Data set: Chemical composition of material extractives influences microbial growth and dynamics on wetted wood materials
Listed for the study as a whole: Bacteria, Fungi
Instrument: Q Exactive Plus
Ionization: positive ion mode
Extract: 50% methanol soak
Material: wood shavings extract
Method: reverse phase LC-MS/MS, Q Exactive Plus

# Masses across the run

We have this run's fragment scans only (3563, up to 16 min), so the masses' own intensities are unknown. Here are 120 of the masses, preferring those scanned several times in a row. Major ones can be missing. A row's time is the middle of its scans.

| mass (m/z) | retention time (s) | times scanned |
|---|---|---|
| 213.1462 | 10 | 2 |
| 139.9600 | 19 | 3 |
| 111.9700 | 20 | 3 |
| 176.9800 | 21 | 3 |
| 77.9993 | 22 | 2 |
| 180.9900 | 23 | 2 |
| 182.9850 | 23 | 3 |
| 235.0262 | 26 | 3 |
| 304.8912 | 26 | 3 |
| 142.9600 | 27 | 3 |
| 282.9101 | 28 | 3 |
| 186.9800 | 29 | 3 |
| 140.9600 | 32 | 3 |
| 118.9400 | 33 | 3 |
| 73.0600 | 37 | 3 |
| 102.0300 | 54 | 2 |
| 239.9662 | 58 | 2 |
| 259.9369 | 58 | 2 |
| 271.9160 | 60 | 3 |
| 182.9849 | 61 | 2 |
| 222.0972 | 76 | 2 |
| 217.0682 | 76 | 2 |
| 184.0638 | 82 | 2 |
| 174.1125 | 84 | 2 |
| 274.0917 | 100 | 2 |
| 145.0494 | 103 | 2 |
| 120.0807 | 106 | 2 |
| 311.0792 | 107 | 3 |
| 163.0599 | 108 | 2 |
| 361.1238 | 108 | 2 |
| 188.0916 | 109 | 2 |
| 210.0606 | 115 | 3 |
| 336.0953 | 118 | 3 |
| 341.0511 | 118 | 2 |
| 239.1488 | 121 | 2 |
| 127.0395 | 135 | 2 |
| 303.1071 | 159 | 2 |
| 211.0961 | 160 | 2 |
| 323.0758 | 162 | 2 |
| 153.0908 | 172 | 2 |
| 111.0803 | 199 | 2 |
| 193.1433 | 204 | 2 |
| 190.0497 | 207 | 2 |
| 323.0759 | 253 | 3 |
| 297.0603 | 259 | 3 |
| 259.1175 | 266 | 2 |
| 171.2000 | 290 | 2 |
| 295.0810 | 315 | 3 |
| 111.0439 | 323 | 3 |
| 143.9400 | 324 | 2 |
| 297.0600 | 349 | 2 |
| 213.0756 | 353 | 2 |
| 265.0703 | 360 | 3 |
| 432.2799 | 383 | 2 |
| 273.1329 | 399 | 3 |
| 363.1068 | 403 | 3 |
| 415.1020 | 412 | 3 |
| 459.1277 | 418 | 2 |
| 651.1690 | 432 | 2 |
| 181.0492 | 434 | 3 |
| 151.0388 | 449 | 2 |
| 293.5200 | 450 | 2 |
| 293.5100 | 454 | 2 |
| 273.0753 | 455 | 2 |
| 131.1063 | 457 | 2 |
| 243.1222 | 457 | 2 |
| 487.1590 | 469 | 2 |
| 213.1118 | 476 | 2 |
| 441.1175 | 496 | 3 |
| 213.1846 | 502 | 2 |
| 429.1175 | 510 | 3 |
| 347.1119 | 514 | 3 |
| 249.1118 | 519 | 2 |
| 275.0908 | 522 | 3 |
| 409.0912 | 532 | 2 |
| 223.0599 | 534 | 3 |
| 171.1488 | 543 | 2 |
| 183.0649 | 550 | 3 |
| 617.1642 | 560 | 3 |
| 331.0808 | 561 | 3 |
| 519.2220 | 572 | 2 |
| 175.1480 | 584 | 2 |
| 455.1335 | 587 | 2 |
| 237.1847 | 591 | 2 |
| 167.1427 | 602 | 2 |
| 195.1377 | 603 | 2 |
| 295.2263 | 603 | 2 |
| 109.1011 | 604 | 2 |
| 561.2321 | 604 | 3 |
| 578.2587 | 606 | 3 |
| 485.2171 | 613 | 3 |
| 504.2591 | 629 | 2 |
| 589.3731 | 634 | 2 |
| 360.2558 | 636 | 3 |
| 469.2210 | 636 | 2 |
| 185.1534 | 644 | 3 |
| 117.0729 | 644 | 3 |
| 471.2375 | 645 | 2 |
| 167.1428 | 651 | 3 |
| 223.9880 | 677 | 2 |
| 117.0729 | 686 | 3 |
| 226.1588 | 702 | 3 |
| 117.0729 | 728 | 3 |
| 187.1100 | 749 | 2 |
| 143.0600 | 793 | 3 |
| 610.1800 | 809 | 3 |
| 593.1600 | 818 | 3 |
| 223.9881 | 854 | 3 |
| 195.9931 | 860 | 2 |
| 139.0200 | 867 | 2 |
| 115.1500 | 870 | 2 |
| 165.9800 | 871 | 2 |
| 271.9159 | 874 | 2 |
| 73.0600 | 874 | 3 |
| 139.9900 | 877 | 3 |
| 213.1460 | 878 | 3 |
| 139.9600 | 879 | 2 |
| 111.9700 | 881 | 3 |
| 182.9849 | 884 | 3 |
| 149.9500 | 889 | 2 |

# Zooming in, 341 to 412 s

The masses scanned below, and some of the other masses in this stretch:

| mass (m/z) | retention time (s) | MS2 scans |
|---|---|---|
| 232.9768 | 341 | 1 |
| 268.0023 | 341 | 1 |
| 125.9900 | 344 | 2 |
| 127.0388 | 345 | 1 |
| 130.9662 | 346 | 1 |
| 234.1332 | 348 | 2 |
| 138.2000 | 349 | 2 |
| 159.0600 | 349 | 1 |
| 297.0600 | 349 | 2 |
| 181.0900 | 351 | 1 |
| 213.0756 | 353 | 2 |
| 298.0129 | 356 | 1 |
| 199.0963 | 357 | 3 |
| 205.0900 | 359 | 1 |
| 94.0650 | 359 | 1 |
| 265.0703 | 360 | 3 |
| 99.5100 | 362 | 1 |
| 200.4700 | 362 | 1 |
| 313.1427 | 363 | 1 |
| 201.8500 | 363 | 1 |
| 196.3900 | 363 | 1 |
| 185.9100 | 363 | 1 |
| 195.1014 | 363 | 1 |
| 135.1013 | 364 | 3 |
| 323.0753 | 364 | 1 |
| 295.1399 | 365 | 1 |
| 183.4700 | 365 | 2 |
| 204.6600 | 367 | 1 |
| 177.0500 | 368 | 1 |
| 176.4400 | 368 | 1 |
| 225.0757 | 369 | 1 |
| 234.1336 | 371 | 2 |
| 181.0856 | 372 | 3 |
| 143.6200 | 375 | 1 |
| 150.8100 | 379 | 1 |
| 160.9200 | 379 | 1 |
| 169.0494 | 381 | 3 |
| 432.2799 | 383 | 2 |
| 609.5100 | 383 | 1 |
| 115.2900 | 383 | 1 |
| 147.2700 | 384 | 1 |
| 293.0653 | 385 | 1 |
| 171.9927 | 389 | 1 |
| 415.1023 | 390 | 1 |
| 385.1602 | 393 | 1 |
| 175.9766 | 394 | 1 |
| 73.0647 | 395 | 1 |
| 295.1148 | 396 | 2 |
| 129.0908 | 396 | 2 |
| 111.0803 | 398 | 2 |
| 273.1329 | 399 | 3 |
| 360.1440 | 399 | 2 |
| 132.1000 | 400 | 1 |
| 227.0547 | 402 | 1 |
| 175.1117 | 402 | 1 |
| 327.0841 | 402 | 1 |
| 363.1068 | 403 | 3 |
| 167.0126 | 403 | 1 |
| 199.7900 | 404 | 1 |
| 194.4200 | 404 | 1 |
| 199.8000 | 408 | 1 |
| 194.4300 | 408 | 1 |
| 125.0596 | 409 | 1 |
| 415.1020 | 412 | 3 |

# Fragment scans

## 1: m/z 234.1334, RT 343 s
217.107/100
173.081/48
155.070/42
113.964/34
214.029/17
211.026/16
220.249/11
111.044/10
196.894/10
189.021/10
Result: The ion is C10H20NO5+. Confidence 1.00.
Peak assignments:
217.107 C10H17O5+ loss of NH3
173.081 C8H13O4+ loss of C2H7NO
155.070 C8H11O3+
111.044 C6H7O2+

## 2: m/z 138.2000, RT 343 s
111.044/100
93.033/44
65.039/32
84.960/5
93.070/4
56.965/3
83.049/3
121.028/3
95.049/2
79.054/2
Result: Unassigned.

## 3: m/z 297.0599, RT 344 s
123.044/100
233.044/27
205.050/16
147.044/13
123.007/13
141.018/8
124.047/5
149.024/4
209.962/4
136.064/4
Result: The ion is C13H13O8+. Confidence 0.97.
Peak assignments:
233.044 C12H9O5+ loss of CH2O2 + H2O
205.050 C11H9O4+ loss of C2H4O4
147.044 C9H7O2+
141.018 C6H5O4+
123.044 C7H7O2+

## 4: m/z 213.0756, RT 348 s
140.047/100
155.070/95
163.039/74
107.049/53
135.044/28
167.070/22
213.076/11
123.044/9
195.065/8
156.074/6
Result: [M+H]+ of C10H12O5, probably Danielone, COc1cc(C(=O)CO)cc(OC)c1O. Confidence 0.75. Class: Organooxygen compounds.
Possible structures for C10H12O5 [M+H]+ (probability):
Danielone, COc1cc(C(=O)CO)cc(OC)c1O: 0.75
none of these: 0.25
Peak assignments:
213.076 C10H13O5+ precursor
195.065 C10H11O4+ loss of H2O
167.070 C9H11O3+ loss of CH2O2
163.039 C9H7O3+
155.070 C8H11O3+ (piece *c1cc(OC)c(O)c(OC)c1)
140.047 C7H8O3+•
135.044 C8H7O2+ methylenedioxybenzyl or methoxybenzoyl
123.044 C7H7O2+ loss of C3H6O3
107.049 C7H7O+

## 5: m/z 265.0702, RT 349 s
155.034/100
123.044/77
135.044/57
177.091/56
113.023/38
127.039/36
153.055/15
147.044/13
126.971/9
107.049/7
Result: The ion is C13H13O6+. Confidence 0.99.
Peak assignments:
177.091 C11H13O2+ loss of C2O4
155.034 C7H7O4+
153.055 C8H9O3+
147.044 C9H7O2+
135.044 C8H7O2+
127.039 C6H7O3+
123.044 C7H7O2+
113.023 C5H5O3+
107.049 C7H7O+

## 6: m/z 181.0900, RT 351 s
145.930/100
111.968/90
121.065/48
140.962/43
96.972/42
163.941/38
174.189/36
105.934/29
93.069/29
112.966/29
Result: No confident match or formula.

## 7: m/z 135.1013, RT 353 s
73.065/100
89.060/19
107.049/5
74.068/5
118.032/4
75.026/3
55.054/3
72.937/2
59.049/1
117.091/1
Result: The ion is C6H15O3+. Confidence 1.00. Class: Organooxygen compounds.
Peak assignments:
89.060 C4H9O2+ loss of C2H6O
73.065 C4H9O+ loss of C2H6O2

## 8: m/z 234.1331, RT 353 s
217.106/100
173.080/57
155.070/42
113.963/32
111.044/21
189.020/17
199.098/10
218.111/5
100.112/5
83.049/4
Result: The ion is C10H20NO5+. Confidence 1.00.
Peak assignments:
217.106 C10H17O5+ loss of NH3
173.080 C8H13O4+ loss of C2H7NO
155.070 C8H11O3+
111.044 C6H7O2+
83.049 C5H7O+

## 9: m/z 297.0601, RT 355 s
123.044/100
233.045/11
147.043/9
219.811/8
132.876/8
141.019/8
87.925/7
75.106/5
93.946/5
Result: The ion is C13H13O8+. Confidence 0.97.
Peak assignments:
233.045 C12H9O5+ loss of CH2O2 + H2O
147.043 C9H7O2+
123.044 C7H7O2+

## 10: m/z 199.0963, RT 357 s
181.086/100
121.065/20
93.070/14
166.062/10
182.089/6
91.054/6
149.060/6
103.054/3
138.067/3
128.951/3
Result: Likely formula C10H14O4 ([M+H]+, ion C10H15O4+). Confidence 0.99. Class: Phenols.
Peak assignments:
181.086 C10H13O3+ loss of H2O
166.062 C9H10O3+•
149.060 C9H9O2+
121.065 C8H9O+ loss of C2H6O3
93.070 C7H9+
91.054 C7H7+

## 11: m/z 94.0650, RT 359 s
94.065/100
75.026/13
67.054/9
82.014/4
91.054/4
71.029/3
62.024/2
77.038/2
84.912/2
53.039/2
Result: The ion is C6H8N+.

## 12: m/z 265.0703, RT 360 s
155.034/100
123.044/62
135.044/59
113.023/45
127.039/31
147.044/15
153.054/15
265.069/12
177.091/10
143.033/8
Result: The ion is C13H13O6+. Confidence 0.99.
Peak assignments:
265.069 C13H13O6+ precursor
177.091 C11H13O2+ loss of C2O4
155.034 C7H7O4+
153.054 C8H9O3+
147.044 C9H7O2+
143.033 C6H7O4+
135.044 C8H7O2+
127.039 C6H7O3+
123.044 C7H7O2+
113.023 C5H5O3+

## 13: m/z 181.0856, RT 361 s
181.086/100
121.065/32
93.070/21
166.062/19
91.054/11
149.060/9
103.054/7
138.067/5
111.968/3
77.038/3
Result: The ion is C10H13O3+. Confidence 1.00.
Peak assignments:
181.086 C10H13O3+ precursor
166.062 C9H10O3+•
149.060 C9H9O2+ loss of CH4O
138.067 C8H10O2+•
121.065 C8H9O+ loss of C2H4O2
103.054 C8H7+ loss of C2H6O3
93.070 C7H9+ loss of C3H4O3
91.054 C7H7+ loss of C3H6O3
77.038 C6H5+

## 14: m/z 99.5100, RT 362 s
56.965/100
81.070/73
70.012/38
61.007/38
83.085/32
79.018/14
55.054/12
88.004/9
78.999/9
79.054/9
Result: No annotation.

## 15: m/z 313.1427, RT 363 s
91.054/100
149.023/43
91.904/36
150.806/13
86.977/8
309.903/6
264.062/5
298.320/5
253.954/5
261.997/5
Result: Likely Benzyl butyl phthalate, CCCCOC(=O)c1ccccc1C(=O)OCc1ccccc1 or a close isomer (C19H20O4, [M+H]+). Confidence 0.90. Class: Benzene and substituted derivatives. A better scan would help confirm this.
Peak assignments:
149.023 C8H5O3+
91.054 C7H7+

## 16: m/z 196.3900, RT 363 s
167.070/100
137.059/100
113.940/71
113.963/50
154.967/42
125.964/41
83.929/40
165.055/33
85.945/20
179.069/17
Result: No annotation.

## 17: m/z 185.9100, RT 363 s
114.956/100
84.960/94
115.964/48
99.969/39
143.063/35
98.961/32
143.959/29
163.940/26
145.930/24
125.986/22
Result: Reads as inorganic or metal-containing ion. Confidence 0.65.

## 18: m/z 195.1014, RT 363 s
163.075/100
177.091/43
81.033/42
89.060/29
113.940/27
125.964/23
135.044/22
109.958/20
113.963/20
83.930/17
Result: Likely formula C11H14O3 ([M+H]+, ion C11H15O3+). Confidence 0.91.
Peak assignments:
177.091 C11H13O2+ loss of H2O
163.075 C10H11O2+ loss of CH4O
135.044 C8H7O2+ loss of C3H8O
81.033 C5H5O+

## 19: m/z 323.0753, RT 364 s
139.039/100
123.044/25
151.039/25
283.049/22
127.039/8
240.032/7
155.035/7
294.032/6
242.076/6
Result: Likely formula C15H14O8 ([M+H]+, ion C15H15O8+). Confidence 0.93.
Possible structures for C15H14O8 [M+H]+ (probability):
Leucodelphinidin, Oc1cc(O)c2c(c1)OC(c1cc(O)c(O)c(O)c1)C(O)C2O: 0.36
Oc1cc(O)c(C2Oc3cc(O)cc(O)c3C(O)C2O)c(O)c1: 0.08
O=C(c1cc(O)c(O)c(O)c1)C(O)Cc1c(O)cc(O)cc1O: 0.06
none of these: 0.50
Peak assignments:
151.039 C8H7O3+
139.039 C7H7O3+
127.039 C6H7O3+
123.044 C7H7O2+

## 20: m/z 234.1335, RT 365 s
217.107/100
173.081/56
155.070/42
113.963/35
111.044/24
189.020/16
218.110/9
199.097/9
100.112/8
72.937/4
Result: The ion is C10H20NO5+. Confidence 1.00.
Peak assignments:
217.107 C10H17O5+ loss of NH3
199.097 C10H15O4+ loss of H2O + NH3
173.081 C8H13O4+ loss of C2H7NO
155.070 C8H11O3+
111.044 C6H7O2+

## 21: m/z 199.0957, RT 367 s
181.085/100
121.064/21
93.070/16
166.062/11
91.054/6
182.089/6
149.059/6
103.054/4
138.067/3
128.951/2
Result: Likely formula C10H14O4 ([M+H]+, ion C10H15O4+). Confidence 0.99. Class: Phenols.
Peak assignments:
181.085 C10H13O3+ loss of H2O
166.062 C9H10O3+•
149.059 C9H9O2+
121.064 C8H9O+ loss of C2H6O3
93.070 C7H9+
91.054 C7H7+

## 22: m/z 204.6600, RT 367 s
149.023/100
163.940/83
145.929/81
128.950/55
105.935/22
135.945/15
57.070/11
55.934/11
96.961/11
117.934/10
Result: Reads as inorganic or metal-containing ion. Confidence 0.65.

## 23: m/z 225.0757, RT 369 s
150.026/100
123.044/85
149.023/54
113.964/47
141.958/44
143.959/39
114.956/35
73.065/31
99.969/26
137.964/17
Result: Likely formula C11H12O5 ([M+H]+, ion C11H13O5+). Some main peaks are unassigned, so the spectrum may be mixed.

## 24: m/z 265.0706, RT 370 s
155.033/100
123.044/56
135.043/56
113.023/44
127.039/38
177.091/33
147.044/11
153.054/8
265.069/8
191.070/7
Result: Likely formula C13H12O6 ([M+H]+, ion C13H13O6+). Confidence 0.93.
Peak assignments:
265.069 C13H13O6+ precursor
191.070 C11H11O3+ loss of C2H2O3
177.091 C11H13O2+ loss of C2O4
155.033 C7H7O4+
153.054 C8H9O3+
147.044 C9H7O2+
135.043 C8H7O2+
127.039 C6H7O3+
123.044 C7H7O2+
113.023 C5H5O3+

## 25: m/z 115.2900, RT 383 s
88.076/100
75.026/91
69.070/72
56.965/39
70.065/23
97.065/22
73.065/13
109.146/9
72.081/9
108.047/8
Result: Unassigned.

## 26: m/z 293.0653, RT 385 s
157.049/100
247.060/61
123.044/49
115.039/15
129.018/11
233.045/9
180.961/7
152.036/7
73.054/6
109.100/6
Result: The ion is C14H13O7+. Confidence 0.96.
Peak assignments:
247.060 C13H11O5+ loss of CH2O2
233.045 C12H9O5+ loss of C2H4O2
157.049 C7H9O4+
129.018 C5H5O4+
123.044 C7H7O2+
115.039 C5H7O3+

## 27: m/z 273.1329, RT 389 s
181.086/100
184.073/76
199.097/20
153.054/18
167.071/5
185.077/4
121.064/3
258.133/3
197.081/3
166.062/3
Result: Ranked ion formulas (unconfirmed): C13H21O6+, score 0.86. If right, neutral C13H20O6, [M+H]+. If C13H21O6+: fragments: 199.097 C10H15O4+, 181.086 C10H13O3+, 167.071 C9H11O3+, 153.054 C8H9O3+.

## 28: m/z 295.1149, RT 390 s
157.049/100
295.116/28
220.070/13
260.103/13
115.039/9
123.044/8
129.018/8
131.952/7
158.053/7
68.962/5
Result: Likely formula C13H20O6 ([M+Na]+, ion C13H20NaO6+). Another ion of the same compound would help confirm this. Confidence 0.75.
Peak assignments:
295.116 C13H20NaO6+ precursor
220.070 C10H13NaO4+•
157.049 C7H9O4+
129.018 C5H5O4+
123.044 C7H7O2+
115.039 C5H7O3+

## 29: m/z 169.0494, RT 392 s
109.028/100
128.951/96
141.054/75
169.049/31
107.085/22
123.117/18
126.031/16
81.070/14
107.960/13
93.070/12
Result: Likely formula C8H8O4 ([M+H]+, ion C8H9O4+). Confidence 0.98.
Possible structures for C8H8O4 [M+H]+ (probability):
2,6-Dimethoxyquinone, COC1=CC(=O)C=C(OC)C1=O: 0.16
2,5-Dimethoxy-1,4-benzoquinone, COC1=CC(=O)C(OC)=CC1=O: 0.10
4,5-dimethoxycyclohexa-3,5-diene-1,2-dione, COC1=CC(=O)C(=O)C=C1OC: 0.04
3,5-dimethoxycyclohexa-3,5-diene-1,2-dione, COC1=CC(=O)C(=O)C(OC)=C1: 0.04
none of these: 0.66
Peak assignments:
169.049 C8H9O4+ precursor
141.054 C7H9O3+ loss of CO
126.031 C6H6O3+•
109.028 C6H5O2+ loss of C2H4O2
81.070 C6H9+ loss of C2O4

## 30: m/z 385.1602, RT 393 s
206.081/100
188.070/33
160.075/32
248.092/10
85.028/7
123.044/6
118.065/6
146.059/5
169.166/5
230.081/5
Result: Likely formula C17H21NO8 ([M+NH4]+, ion C17H25N2O8+). Confidence 0.96. Class: Indoles and derivatives.
Possible structures for C17H21NO8 [M+NH4]+ (probability):
O=C(O)C(Cc1c[nH]c2ccccc12)OC1OC(CO)C(O)C(O)C1O (in silico): 0.12
none of these: 0.88
Peak assignments:
248.092 C13H14NO4+
206.081 C11H12NO3+
188.070 C11H10NO2+
160.075 C10H10NO+
146.059 C9H8NO+
123.044 C7H7O2+
118.065 C8H8N+
85.028 C4H5O2+

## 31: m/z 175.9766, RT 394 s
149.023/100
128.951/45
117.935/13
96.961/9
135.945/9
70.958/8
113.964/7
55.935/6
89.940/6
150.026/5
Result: Reads as inorganic or metal-containing ion. Confidence 0.80.

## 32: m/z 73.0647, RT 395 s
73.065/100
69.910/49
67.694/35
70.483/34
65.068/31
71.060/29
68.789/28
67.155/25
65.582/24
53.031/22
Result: Likely formula C4H8O ([M+H]+, ion C4H9O+).

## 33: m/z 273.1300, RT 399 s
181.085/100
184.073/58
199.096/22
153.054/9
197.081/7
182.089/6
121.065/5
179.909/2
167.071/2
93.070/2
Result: Comes out with scan 28, and the two masses fit one molecule, C13H20O6, as [M+Na]+ there and [M+H]+ here. Without that clue: Ranked ion formulas (unconfirmed): C11H22NaO6+, score 0.11.

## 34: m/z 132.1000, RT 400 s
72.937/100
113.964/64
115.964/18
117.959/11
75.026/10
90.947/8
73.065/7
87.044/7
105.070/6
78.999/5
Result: Fragments with one fitting formula: 87.044 C4H7O2+.

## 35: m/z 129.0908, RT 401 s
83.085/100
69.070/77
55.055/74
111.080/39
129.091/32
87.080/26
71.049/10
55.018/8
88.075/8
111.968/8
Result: Likely formula C7H12O2 ([M+H]+, ion C7H13O2+). Confidence 0.90.
Peak assignments:
129.091 C7H13O2+ precursor
111.080 C7H11O+ loss of H2O
87.080 C5H11O+ loss of C2H2O
83.085 C6H11+ loss of CH2O2
71.049 C4H7O+ loss of C3H6O
69.070 C5H9+ loss of C2H4O2
55.055 C4H7+ loss of C3H6O2
55.018 C3H3O+ loss of C4H10O

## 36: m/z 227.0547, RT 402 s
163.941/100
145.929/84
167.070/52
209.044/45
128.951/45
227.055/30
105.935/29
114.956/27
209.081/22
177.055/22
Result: Likely formula C10H10O6 ([M+H]+, ion C10H11O6+). Some main peaks are unassigned, so the spectrum may be mixed.

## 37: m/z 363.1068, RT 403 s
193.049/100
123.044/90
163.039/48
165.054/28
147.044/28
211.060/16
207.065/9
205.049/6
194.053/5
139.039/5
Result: The ion is C18H19O8+. Confidence 1.00.
Peak assignments:
211.060 C10H11O5+
207.065 C11H11O4+
205.049 C11H9O4+
193.049 C10H9O4+
165.054 C9H9O3+
163.039 C9H7O3+
147.044 C9H7O2+
139.039 C7H7O3+
123.044 C7H7O2+

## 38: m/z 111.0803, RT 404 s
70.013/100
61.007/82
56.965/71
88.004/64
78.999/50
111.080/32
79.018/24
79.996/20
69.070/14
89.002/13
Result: Likely formula C7H10O ([M+H]+, ion C7H11O+). Some main peaks are unassigned, so the spectrum may be mixed.

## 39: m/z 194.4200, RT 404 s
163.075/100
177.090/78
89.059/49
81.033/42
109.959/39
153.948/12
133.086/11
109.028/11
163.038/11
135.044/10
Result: Unknown.

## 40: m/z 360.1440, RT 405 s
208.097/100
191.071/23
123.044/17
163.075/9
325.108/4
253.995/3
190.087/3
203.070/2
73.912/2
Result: Likely formula C19H21NO6 ([M+H]+, ion C19H22NO6+). Confidence 0.95. Class: Flavonoids.
Possible structures for C19H21NO6 [M+H]+ (probability):
Oc1ccc(C2Oc3cc(O)c(C4CCCN4)c(O)c3CC2O)cc1O (in silico): 0.12
Oc1ccc(C2Oc3c(c(O)cc(O)c3C3CCCN3)CC2O)cc1O (in silico): 0.03
none of these: 0.85
Peak assignments:
325.108 C19H17O5+ loss of H2O + NH3
208.097 C11H14NO3+
191.071 C11H11O3+
163.075 C10H11O2+
123.044 C7H7O2+

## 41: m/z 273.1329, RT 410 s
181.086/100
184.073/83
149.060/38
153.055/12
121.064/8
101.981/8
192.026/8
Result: This mass peaks at the same time as that of scan 28, and together they fit one molecule, C13H20O6, as [M+Na]+ there and [M+H]+ here. Going by this scan only: Ranked ion formulas (unconfirmed): C13H21O6+, score 0.84. If right, neutral C13H20O6, [M+H]+. If C13H21O6+: fragment formulas: 181.086 C10H13O3+, 153.055 C8H9O3+, 149.060 C9H9O2+, 121.064 C8H9O+.

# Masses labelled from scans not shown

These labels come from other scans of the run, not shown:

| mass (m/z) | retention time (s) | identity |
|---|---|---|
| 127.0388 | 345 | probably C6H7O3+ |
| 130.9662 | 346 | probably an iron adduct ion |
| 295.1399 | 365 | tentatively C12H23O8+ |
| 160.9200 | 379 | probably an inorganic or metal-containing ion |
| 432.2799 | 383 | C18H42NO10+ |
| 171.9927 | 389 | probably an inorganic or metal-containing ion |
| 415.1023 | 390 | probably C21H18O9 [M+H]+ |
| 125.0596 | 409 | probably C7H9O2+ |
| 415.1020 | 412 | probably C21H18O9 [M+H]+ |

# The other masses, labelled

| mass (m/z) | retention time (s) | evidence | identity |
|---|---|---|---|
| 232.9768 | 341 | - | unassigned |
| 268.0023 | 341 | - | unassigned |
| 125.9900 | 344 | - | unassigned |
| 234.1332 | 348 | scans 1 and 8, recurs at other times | C10H20NO5+ (perhaps background, or a peak's tail) |
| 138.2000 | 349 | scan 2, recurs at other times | unassigned (perhaps background, or a peak's tail) |
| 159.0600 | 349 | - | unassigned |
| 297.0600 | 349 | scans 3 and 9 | C13H13O8+ |
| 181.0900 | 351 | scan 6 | unassigned |
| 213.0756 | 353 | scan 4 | likely Danielone, C10H12O5 [M+H]+ |
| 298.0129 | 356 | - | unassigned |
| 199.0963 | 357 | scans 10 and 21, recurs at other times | probably C10H14O4 [M+H]+ (perhaps background, or a peak's tail) |
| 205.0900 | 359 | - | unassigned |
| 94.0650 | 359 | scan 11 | probably C6H8N+ |
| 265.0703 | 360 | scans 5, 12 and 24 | probably C13H12O6 [M+H]+ |
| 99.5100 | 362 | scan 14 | unassigned |
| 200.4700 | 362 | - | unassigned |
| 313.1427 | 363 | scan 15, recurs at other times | likely Benzyl butyl phthalate or an isomer, C19H20O4 [M+H]+, usually a lab contaminant (perhaps background, or a peak's tail) |
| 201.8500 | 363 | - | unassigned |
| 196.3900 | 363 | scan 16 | unassigned |
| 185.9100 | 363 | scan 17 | probably an inorganic or metal-containing ion |
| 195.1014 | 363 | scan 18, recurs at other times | probably C11H14O3 [M+H]+ (perhaps background, or a peak's tail) |
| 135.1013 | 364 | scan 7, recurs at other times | C6H15O3+ (perhaps background, or a peak's tail) |
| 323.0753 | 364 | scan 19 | probably C15H14O8 [M+H]+ |
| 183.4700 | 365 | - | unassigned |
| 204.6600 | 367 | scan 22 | probably an inorganic or metal-containing ion |
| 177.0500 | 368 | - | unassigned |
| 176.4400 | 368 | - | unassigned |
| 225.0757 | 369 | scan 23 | probably C11H12O5 [M+H]+ (the spectrum may be mixed) |
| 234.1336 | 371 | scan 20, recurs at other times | C10H20NO5+ (perhaps background, or a peak's tail) |
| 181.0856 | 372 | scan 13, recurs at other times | C10H13O3+ (perhaps background, or a peak's tail) |
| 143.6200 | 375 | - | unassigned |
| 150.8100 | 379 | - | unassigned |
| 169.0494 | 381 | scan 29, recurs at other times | probably C8H8O4 [M+H]+ (perhaps background, or a peak's tail) |
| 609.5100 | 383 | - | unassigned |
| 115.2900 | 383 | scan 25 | unassigned |
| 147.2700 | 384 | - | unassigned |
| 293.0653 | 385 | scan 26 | C14H13O7+ |
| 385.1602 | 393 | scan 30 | probably C17H21NO8 [M+NH4]+ |
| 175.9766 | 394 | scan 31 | probably an inorganic or metal-containing ion |
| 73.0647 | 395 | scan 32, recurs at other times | probably C4H8O [M+H]+ (perhaps background, or a peak's tail) |
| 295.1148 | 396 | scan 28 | probably C13H20O6 [M+Na]+ |
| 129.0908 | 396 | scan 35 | probably C7H12O2 [M+H]+ |
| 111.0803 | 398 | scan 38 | probably C7H10O [M+H]+ (the spectrum may be mixed) |
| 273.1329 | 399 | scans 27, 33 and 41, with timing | probably [M+H]+ of the molecule that gives 295.1148 (C13H20O6) |
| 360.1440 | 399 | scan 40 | probably C19H21NO6 [M+H]+ |
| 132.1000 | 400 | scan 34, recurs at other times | unassigned (perhaps background, or a peak's tail) |
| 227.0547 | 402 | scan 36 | probably C10H10O6 [M+H]+ (the spectrum may be mixed) |
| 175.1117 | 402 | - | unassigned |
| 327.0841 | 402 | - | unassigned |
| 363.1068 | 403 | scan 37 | C18H19O8+ |
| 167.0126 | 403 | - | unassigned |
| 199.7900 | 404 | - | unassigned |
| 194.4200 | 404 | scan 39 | unassigned |
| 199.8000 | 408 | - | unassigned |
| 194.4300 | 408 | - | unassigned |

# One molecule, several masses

- At 396 s, 2 masses probably come from one molecule, C13H20O6: 295.1148 [M+Na]+ and 273.1329 [M+H]+.